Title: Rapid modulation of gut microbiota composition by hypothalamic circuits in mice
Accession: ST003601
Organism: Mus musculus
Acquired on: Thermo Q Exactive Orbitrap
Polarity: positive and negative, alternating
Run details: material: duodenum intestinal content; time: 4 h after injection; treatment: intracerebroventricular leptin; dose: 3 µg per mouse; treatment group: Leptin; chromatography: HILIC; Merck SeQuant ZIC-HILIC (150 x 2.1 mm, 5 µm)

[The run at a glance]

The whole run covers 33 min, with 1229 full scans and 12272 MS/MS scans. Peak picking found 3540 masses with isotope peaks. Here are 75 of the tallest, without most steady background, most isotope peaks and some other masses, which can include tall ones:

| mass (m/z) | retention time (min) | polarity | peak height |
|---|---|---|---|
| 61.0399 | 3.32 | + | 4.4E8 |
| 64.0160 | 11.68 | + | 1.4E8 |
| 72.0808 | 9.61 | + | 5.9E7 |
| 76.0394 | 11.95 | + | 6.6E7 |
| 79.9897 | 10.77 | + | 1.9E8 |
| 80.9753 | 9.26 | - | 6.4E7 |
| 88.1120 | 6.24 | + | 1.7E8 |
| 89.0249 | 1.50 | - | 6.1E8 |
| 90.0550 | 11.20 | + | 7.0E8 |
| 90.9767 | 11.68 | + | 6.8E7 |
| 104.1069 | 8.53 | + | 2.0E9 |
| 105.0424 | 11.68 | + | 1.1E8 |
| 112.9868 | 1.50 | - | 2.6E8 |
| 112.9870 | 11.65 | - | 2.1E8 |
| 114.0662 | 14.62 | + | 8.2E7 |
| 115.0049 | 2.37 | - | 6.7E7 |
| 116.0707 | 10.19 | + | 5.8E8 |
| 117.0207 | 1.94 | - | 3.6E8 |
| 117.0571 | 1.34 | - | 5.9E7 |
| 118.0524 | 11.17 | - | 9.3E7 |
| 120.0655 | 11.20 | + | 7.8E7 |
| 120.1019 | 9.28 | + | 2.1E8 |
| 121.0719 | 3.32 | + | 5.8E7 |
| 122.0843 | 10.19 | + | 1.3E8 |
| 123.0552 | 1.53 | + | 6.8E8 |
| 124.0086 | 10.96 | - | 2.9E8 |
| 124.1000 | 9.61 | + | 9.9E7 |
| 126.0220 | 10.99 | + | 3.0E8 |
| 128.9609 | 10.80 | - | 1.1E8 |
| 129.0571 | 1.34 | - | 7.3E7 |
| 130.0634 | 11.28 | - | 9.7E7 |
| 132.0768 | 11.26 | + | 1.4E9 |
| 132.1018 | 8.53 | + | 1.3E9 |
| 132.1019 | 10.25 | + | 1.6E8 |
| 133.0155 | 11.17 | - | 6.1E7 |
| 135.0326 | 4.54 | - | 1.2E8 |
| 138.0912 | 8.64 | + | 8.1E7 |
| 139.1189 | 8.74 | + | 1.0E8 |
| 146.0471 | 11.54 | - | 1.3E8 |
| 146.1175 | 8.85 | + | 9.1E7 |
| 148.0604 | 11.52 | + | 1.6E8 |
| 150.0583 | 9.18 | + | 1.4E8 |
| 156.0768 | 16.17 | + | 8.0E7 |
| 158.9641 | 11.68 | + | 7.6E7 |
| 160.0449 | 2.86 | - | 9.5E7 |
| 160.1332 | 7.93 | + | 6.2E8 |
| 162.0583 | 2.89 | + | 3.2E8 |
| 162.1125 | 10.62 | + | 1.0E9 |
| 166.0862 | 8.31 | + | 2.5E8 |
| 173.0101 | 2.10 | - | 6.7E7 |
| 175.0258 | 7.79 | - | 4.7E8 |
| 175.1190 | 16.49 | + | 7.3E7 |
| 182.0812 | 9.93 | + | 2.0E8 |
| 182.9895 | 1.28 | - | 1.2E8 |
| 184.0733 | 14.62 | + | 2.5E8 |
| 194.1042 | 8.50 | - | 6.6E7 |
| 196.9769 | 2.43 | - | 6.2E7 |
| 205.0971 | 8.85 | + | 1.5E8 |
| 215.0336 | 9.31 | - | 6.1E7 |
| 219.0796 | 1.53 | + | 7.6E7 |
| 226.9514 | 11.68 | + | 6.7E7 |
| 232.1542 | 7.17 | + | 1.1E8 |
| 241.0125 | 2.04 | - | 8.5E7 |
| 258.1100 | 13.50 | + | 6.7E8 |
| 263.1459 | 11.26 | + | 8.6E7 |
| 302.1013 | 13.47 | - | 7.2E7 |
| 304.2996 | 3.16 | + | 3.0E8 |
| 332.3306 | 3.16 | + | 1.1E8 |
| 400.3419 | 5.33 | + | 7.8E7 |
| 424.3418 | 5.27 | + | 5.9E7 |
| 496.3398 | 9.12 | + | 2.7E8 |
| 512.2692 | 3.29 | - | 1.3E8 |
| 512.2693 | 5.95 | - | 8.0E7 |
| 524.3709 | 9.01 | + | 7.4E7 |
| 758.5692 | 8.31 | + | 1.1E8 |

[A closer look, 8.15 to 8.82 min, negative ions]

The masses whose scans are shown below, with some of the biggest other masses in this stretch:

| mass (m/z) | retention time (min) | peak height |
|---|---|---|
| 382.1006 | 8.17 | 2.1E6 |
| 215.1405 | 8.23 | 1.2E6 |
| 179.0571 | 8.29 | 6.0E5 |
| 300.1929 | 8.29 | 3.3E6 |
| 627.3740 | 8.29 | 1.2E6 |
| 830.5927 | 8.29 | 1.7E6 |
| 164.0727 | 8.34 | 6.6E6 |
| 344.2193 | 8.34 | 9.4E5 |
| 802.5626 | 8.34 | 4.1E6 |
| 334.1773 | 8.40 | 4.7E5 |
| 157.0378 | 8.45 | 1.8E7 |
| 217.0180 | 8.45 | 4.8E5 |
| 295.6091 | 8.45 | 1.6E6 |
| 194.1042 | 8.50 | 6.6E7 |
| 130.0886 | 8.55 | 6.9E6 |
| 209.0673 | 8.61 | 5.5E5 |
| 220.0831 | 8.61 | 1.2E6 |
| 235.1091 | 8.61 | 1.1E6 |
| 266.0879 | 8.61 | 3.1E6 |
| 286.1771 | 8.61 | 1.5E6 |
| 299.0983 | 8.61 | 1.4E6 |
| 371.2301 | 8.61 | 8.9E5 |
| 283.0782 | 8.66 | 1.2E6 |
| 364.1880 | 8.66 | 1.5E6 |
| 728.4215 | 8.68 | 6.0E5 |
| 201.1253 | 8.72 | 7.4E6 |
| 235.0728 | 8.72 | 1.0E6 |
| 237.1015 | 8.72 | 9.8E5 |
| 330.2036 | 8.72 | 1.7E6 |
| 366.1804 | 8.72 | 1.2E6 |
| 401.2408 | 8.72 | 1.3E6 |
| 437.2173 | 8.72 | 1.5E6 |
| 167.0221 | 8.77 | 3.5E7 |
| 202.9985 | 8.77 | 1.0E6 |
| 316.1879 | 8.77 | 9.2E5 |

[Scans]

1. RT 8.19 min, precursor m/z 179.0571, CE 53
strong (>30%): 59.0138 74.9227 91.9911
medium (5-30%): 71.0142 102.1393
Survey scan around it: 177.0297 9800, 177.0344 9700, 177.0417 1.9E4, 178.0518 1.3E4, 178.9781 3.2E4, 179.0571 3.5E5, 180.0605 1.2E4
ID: By mass alone: 71.0142 C3H3O2-, 59.0138 C2H3O2-.

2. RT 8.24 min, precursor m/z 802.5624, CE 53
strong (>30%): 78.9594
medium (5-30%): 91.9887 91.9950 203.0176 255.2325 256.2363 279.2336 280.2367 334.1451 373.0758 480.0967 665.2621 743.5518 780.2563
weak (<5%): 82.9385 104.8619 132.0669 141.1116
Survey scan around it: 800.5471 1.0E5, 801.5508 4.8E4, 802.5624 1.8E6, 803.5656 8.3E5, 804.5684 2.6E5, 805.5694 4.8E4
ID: Likely formula C42H80NO8P ([M+HCOO]-, ion C43H81NO10P-). Estimated probability 0.83. Likely class: Glycerophospholipids. This scan alone may not settle the call.
Assigned peaks:
334.1451 C21H20NO3-
279.2336 C18H31O2-
255.2325 C16H31O2-
132.0669 C5H10NO3-
78.9594 O3P-

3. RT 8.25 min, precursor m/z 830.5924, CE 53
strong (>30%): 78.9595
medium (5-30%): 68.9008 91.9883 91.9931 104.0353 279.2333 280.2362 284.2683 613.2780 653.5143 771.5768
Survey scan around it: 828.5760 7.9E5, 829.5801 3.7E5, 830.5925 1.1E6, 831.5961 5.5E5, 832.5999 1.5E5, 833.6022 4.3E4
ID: Tentatively the lipid PC 36:2 (C44H84NO8P, [M+HCOO]-). Estimated probability 0.64.
Assigned peaks:
279.2333 C18H31O2-
104.0353 C3H6NO3-
78.9595 O3P-

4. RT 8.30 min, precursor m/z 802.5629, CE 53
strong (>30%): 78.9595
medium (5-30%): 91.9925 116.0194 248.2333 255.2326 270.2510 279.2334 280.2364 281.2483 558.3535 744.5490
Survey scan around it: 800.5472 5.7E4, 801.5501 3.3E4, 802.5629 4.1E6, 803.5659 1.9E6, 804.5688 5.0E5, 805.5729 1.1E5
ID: Likely formula C42H80NO8P ([M+HCOO]-, ion C43H81NO10P-). Estimated probability 0.80. Likely class: Glycerophospholipids. This scan alone may not settle the call.
Assigned peaks:
281.2483 C18H33O2-
279.2334 C18H31O2-
255.2326 C16H31O2-
78.9595 O3P-

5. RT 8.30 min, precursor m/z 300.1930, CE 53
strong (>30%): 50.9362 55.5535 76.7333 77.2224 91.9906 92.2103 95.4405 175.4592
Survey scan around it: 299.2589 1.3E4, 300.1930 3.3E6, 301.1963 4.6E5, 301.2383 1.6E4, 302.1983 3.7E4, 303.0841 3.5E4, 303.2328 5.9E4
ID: Composition C14H26N3O4-; not identified further. This scan alone may not settle the call. Some main peaks are unassigned, so the spectrum may be mixed.

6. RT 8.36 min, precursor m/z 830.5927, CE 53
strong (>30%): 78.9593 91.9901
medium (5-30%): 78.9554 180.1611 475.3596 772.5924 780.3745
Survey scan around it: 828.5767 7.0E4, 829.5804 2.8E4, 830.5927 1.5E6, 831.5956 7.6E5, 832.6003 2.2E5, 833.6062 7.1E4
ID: Best ion formula, uncertain: C45H85NO10P-. This scan alone may not settle the call. Estimated probability 0.80.
Assigned peaks:
78.9593 O3P-

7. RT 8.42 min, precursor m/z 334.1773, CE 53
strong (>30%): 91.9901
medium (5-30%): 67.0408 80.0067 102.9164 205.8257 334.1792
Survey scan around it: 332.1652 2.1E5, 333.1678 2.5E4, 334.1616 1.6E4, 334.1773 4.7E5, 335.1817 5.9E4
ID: Formula candidates: C17H24N3O4-, score 0.16.

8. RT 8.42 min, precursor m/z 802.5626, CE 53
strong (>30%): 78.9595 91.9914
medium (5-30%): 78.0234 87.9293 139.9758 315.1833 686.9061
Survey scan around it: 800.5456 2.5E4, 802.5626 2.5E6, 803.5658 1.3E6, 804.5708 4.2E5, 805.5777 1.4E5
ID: Likely formula C42H80NO8P ([M+HCOO]-, ion C43H81NO10P-). Estimated probability 0.80. Likely class: Glycerophospholipids. This scan alone may not settle the call.
Assigned peaks:
315.1833 C19H25NO3-•
139.9758 CH3NO5P-
78.9595 O3P-

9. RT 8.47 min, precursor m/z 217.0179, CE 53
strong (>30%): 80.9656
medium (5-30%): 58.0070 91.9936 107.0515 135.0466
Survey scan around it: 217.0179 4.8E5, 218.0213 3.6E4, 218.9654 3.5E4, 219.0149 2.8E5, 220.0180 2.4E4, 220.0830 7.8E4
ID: Formula candidates: C8H9O5S-, score 0.34.

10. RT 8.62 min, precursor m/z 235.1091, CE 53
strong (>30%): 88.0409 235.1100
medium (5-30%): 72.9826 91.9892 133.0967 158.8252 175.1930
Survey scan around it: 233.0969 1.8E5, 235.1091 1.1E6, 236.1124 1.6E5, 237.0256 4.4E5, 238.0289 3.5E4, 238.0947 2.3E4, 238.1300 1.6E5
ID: Best ion formula, uncertain: C12H15N2O3-. This scan alone may not settle the call. Estimated probability 0.69.
Ranked candidates for C12H16N2O3 [M-H]-:
2-[(3,5-dimethylphenyl)carbamoylamino]propanoic acid, Cc1cc(C)cc(NC(=O)NC(C)C(=O)O)c1, p=7%
2-[(3,4-dimethylphenyl)carbamoylamino]propanoic acid, Cc1ccc(NC(=O)NC(C)C(=O)O)cc1C, p=4%
2-[(2,4-dimethylphenyl)carbamoylamino]propanoic acid, Cc1ccc(NC(=O)NC(C)C(=O)O)c(C)c1, p=4%
2-[(2,6-dimethylphenyl)carbamoylamino]propanoic acid, Cc1cccc(C)c1NC(=O)NC(C)C(=O)O, p=4%
not listed, p=81%
Assigned peaks:
235.1100 C12H15N2O3- precursor
88.0409 C3H6NO2-

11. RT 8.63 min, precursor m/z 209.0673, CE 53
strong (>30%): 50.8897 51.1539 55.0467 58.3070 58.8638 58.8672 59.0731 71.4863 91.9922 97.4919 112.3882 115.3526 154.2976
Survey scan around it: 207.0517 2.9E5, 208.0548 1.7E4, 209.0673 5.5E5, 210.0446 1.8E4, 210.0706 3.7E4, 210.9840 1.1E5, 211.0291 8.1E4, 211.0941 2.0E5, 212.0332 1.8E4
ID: Best ion formula, uncertain: C7H13O7-. This scan alone may not settle the call. Some main peaks are unassigned, so the spectrum may be mixed.

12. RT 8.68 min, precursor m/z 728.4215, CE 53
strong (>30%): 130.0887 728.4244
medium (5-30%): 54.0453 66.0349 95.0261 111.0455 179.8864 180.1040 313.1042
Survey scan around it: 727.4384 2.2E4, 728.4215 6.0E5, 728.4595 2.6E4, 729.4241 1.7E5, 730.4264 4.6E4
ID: By mass alone: 111.0455 C6H7O2-, 66.0349 C4H4N-.

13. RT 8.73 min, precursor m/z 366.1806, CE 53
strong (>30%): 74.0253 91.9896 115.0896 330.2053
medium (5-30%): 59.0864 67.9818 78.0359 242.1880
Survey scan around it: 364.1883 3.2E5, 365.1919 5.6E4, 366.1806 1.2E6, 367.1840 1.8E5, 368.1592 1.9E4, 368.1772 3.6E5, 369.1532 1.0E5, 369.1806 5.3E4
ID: Likely formula C15H29N3O5 ([M+Cl]-, ion C15H29ClN3O5-). Estimated probability 0.93.
Ranked candidates for C15H29N3O5 [M+Cl]-:
Val-Leu-Thr, CC(C)CC(NC(=O)C(N)C(C)C)C(=O)NC(C(=O)O)C(C)O, p=11%
Val-Ile-Thr, CCC(C)C(NC(=O)C(N)C(C)C)C(=O)NC(C(=O)O)C(C)O, p=9%
not listed, p=80%
Assigned peaks:
242.1880 C12H24N3O2-
78.0359 C5H4N-
74.0253 C2H4NO2-
59.0864 C4H11-

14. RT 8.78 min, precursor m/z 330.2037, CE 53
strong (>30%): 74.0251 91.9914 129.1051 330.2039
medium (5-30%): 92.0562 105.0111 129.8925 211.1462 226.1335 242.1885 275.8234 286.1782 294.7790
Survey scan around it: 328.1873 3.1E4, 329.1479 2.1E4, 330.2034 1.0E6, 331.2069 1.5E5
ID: Appears at about the same time as scan 13, and the two masses fit one molecule, C15H29N3O5, as [M+Cl]- there and [M-H]- here. The ion is then C15H28N3O5-.
Assigned peaks:
330.2039 C15H28N3O5- precursor
286.1782 C13H24N3O4-
242.1885 C12H24N3O2-
226.1335 C11H18N2O3-•
211.1462 C11H19N2O2-
74.0251 C2H4NO2-

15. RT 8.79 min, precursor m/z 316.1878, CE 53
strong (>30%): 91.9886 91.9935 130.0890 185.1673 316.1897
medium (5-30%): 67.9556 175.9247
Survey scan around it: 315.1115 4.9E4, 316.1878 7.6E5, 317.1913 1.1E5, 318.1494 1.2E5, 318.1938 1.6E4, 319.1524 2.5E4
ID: Composition C14H26N3O5-; not identified further. This scan alone may not settle the call. Some main peaks are unassigned, so the spectrum may be mixed.

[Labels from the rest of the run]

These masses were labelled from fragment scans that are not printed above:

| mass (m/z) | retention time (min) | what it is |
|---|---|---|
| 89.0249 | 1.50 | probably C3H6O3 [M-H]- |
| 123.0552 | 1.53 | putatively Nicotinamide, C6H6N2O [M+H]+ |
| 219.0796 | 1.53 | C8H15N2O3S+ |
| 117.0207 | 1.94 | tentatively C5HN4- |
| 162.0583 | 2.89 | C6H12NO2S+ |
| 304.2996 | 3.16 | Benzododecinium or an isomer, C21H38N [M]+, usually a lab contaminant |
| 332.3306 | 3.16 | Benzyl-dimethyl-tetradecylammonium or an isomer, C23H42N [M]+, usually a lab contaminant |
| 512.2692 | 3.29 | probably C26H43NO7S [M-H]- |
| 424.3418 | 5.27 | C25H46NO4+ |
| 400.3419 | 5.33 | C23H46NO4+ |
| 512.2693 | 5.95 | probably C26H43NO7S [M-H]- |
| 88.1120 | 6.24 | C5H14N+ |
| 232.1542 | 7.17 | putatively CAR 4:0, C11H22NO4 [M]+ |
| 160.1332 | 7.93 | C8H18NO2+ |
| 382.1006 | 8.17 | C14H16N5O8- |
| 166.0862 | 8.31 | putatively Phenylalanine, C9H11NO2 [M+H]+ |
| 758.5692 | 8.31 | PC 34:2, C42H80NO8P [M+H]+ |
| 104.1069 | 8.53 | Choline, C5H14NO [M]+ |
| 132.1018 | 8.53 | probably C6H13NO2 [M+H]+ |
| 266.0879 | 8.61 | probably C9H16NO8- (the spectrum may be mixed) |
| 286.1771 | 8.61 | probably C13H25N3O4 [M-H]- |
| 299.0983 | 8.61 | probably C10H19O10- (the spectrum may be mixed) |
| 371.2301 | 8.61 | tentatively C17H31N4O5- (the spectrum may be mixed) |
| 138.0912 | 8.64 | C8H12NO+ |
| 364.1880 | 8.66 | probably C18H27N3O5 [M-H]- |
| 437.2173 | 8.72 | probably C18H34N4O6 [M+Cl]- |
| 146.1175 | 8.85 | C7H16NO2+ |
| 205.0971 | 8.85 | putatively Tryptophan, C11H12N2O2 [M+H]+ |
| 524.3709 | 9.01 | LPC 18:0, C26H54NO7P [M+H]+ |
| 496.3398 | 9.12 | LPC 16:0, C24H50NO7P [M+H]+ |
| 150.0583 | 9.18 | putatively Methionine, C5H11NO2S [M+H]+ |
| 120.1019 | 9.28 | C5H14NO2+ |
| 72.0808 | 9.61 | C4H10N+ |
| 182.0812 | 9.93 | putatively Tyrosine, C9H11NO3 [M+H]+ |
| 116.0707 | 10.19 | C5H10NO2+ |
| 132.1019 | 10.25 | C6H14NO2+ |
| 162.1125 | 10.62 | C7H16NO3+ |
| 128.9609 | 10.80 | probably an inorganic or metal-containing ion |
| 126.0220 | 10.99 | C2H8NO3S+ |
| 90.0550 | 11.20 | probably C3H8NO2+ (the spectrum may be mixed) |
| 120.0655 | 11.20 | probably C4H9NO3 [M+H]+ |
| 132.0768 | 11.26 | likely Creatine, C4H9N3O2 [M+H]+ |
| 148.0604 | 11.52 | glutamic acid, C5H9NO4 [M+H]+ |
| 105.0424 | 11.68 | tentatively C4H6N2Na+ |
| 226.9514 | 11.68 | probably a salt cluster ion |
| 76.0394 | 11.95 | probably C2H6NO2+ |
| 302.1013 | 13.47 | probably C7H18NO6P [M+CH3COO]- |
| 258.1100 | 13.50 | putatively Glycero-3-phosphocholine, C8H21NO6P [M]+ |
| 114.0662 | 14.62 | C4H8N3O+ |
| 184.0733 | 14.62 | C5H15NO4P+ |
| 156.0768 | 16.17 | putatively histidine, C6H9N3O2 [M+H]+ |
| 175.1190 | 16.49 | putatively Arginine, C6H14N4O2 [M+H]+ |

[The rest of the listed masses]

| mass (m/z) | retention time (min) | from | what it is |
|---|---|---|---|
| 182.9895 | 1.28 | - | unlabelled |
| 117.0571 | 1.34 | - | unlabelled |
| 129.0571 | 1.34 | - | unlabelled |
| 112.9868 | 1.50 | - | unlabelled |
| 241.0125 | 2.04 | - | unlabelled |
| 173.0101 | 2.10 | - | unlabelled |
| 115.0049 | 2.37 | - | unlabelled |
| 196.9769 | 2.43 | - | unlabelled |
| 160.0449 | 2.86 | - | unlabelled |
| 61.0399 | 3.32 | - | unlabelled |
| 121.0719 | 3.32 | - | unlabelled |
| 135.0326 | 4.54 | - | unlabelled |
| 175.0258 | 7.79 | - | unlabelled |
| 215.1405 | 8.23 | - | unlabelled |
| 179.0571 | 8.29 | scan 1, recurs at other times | unlabelled (perhaps background, or a peak's tail) |
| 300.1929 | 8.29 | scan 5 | probably C14H26N3O4- (the spectrum may be mixed) |
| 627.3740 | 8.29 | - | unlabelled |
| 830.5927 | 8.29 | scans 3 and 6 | tentatively PC 36:2, C44H84NO8P [M+HCOO]- |
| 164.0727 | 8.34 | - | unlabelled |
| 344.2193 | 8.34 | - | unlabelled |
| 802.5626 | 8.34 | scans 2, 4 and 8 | probably C42H80NO8P [M+HCOO]- |
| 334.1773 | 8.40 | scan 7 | unlabelled |
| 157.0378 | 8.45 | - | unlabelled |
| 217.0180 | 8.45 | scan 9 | unlabelled |
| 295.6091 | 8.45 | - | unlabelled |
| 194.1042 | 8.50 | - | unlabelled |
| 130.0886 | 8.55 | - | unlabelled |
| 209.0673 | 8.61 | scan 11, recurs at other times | tentatively C7H13O7- (the spectrum may be mixed) (perhaps background, or a peak's tail) |
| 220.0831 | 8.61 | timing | probably [M-H]- of the molecule that gives 266.0879 (C8H15NO6) |
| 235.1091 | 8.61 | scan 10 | tentatively C12H15N2O3- |
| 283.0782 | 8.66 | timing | probably [M+NO3]- of the molecule that gives 266.0879 (C8H15NO6) |
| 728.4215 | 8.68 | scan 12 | unlabelled |
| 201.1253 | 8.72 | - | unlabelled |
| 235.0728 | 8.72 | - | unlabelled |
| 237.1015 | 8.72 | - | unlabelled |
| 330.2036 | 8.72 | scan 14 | probably C15H29N3O5 [M-H]- |
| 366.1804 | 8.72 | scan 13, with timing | probably [M+Cl]- of the molecule that gives 330.2036 (C15H29N3O5) |
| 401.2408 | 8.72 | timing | probably [M-H]- of the molecule that gives 437.2173 (C18H34N4O6) |
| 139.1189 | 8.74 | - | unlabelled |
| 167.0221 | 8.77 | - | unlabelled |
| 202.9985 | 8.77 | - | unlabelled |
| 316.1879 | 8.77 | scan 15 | probably C14H26N3O5- (the spectrum may be mixed) |
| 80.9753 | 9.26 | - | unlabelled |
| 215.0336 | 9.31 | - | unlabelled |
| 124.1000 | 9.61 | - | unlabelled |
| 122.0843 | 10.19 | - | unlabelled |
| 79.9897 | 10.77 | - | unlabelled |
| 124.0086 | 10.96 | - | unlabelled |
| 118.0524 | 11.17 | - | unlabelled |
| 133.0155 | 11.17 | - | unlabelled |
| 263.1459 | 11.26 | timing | probably [2M+H]+ of the molecule that gives 132.0768 (likely Creatine) |
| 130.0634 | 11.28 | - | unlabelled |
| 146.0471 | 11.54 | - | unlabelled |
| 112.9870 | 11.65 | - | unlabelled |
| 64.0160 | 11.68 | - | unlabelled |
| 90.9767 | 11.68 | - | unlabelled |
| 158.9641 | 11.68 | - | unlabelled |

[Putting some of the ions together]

- At 8.61 min, 3 masses probably come from one molecule, C8H15NO6: 266.0879 [M+HCOO]-, 220.0831 [M-H]- and 283.0782 [M+NO3]-.
- At 8.72 min, 2 masses probably come from one molecule, C15H29N3O5: 330.2036 [M-H]- and 366.1804 [M+Cl]-.
- At 8.72 min, 2 masses probably come from one molecule, C18H34N4O6: 437.2173 [M+Cl]- and 401.2408 [M-H]-.
- At 11.26 min, 2 masses probably come from one molecule, likely Creatine (C4H9N3O2): 132.0768 [M+H]+ and 263.1459 [2M+H]+.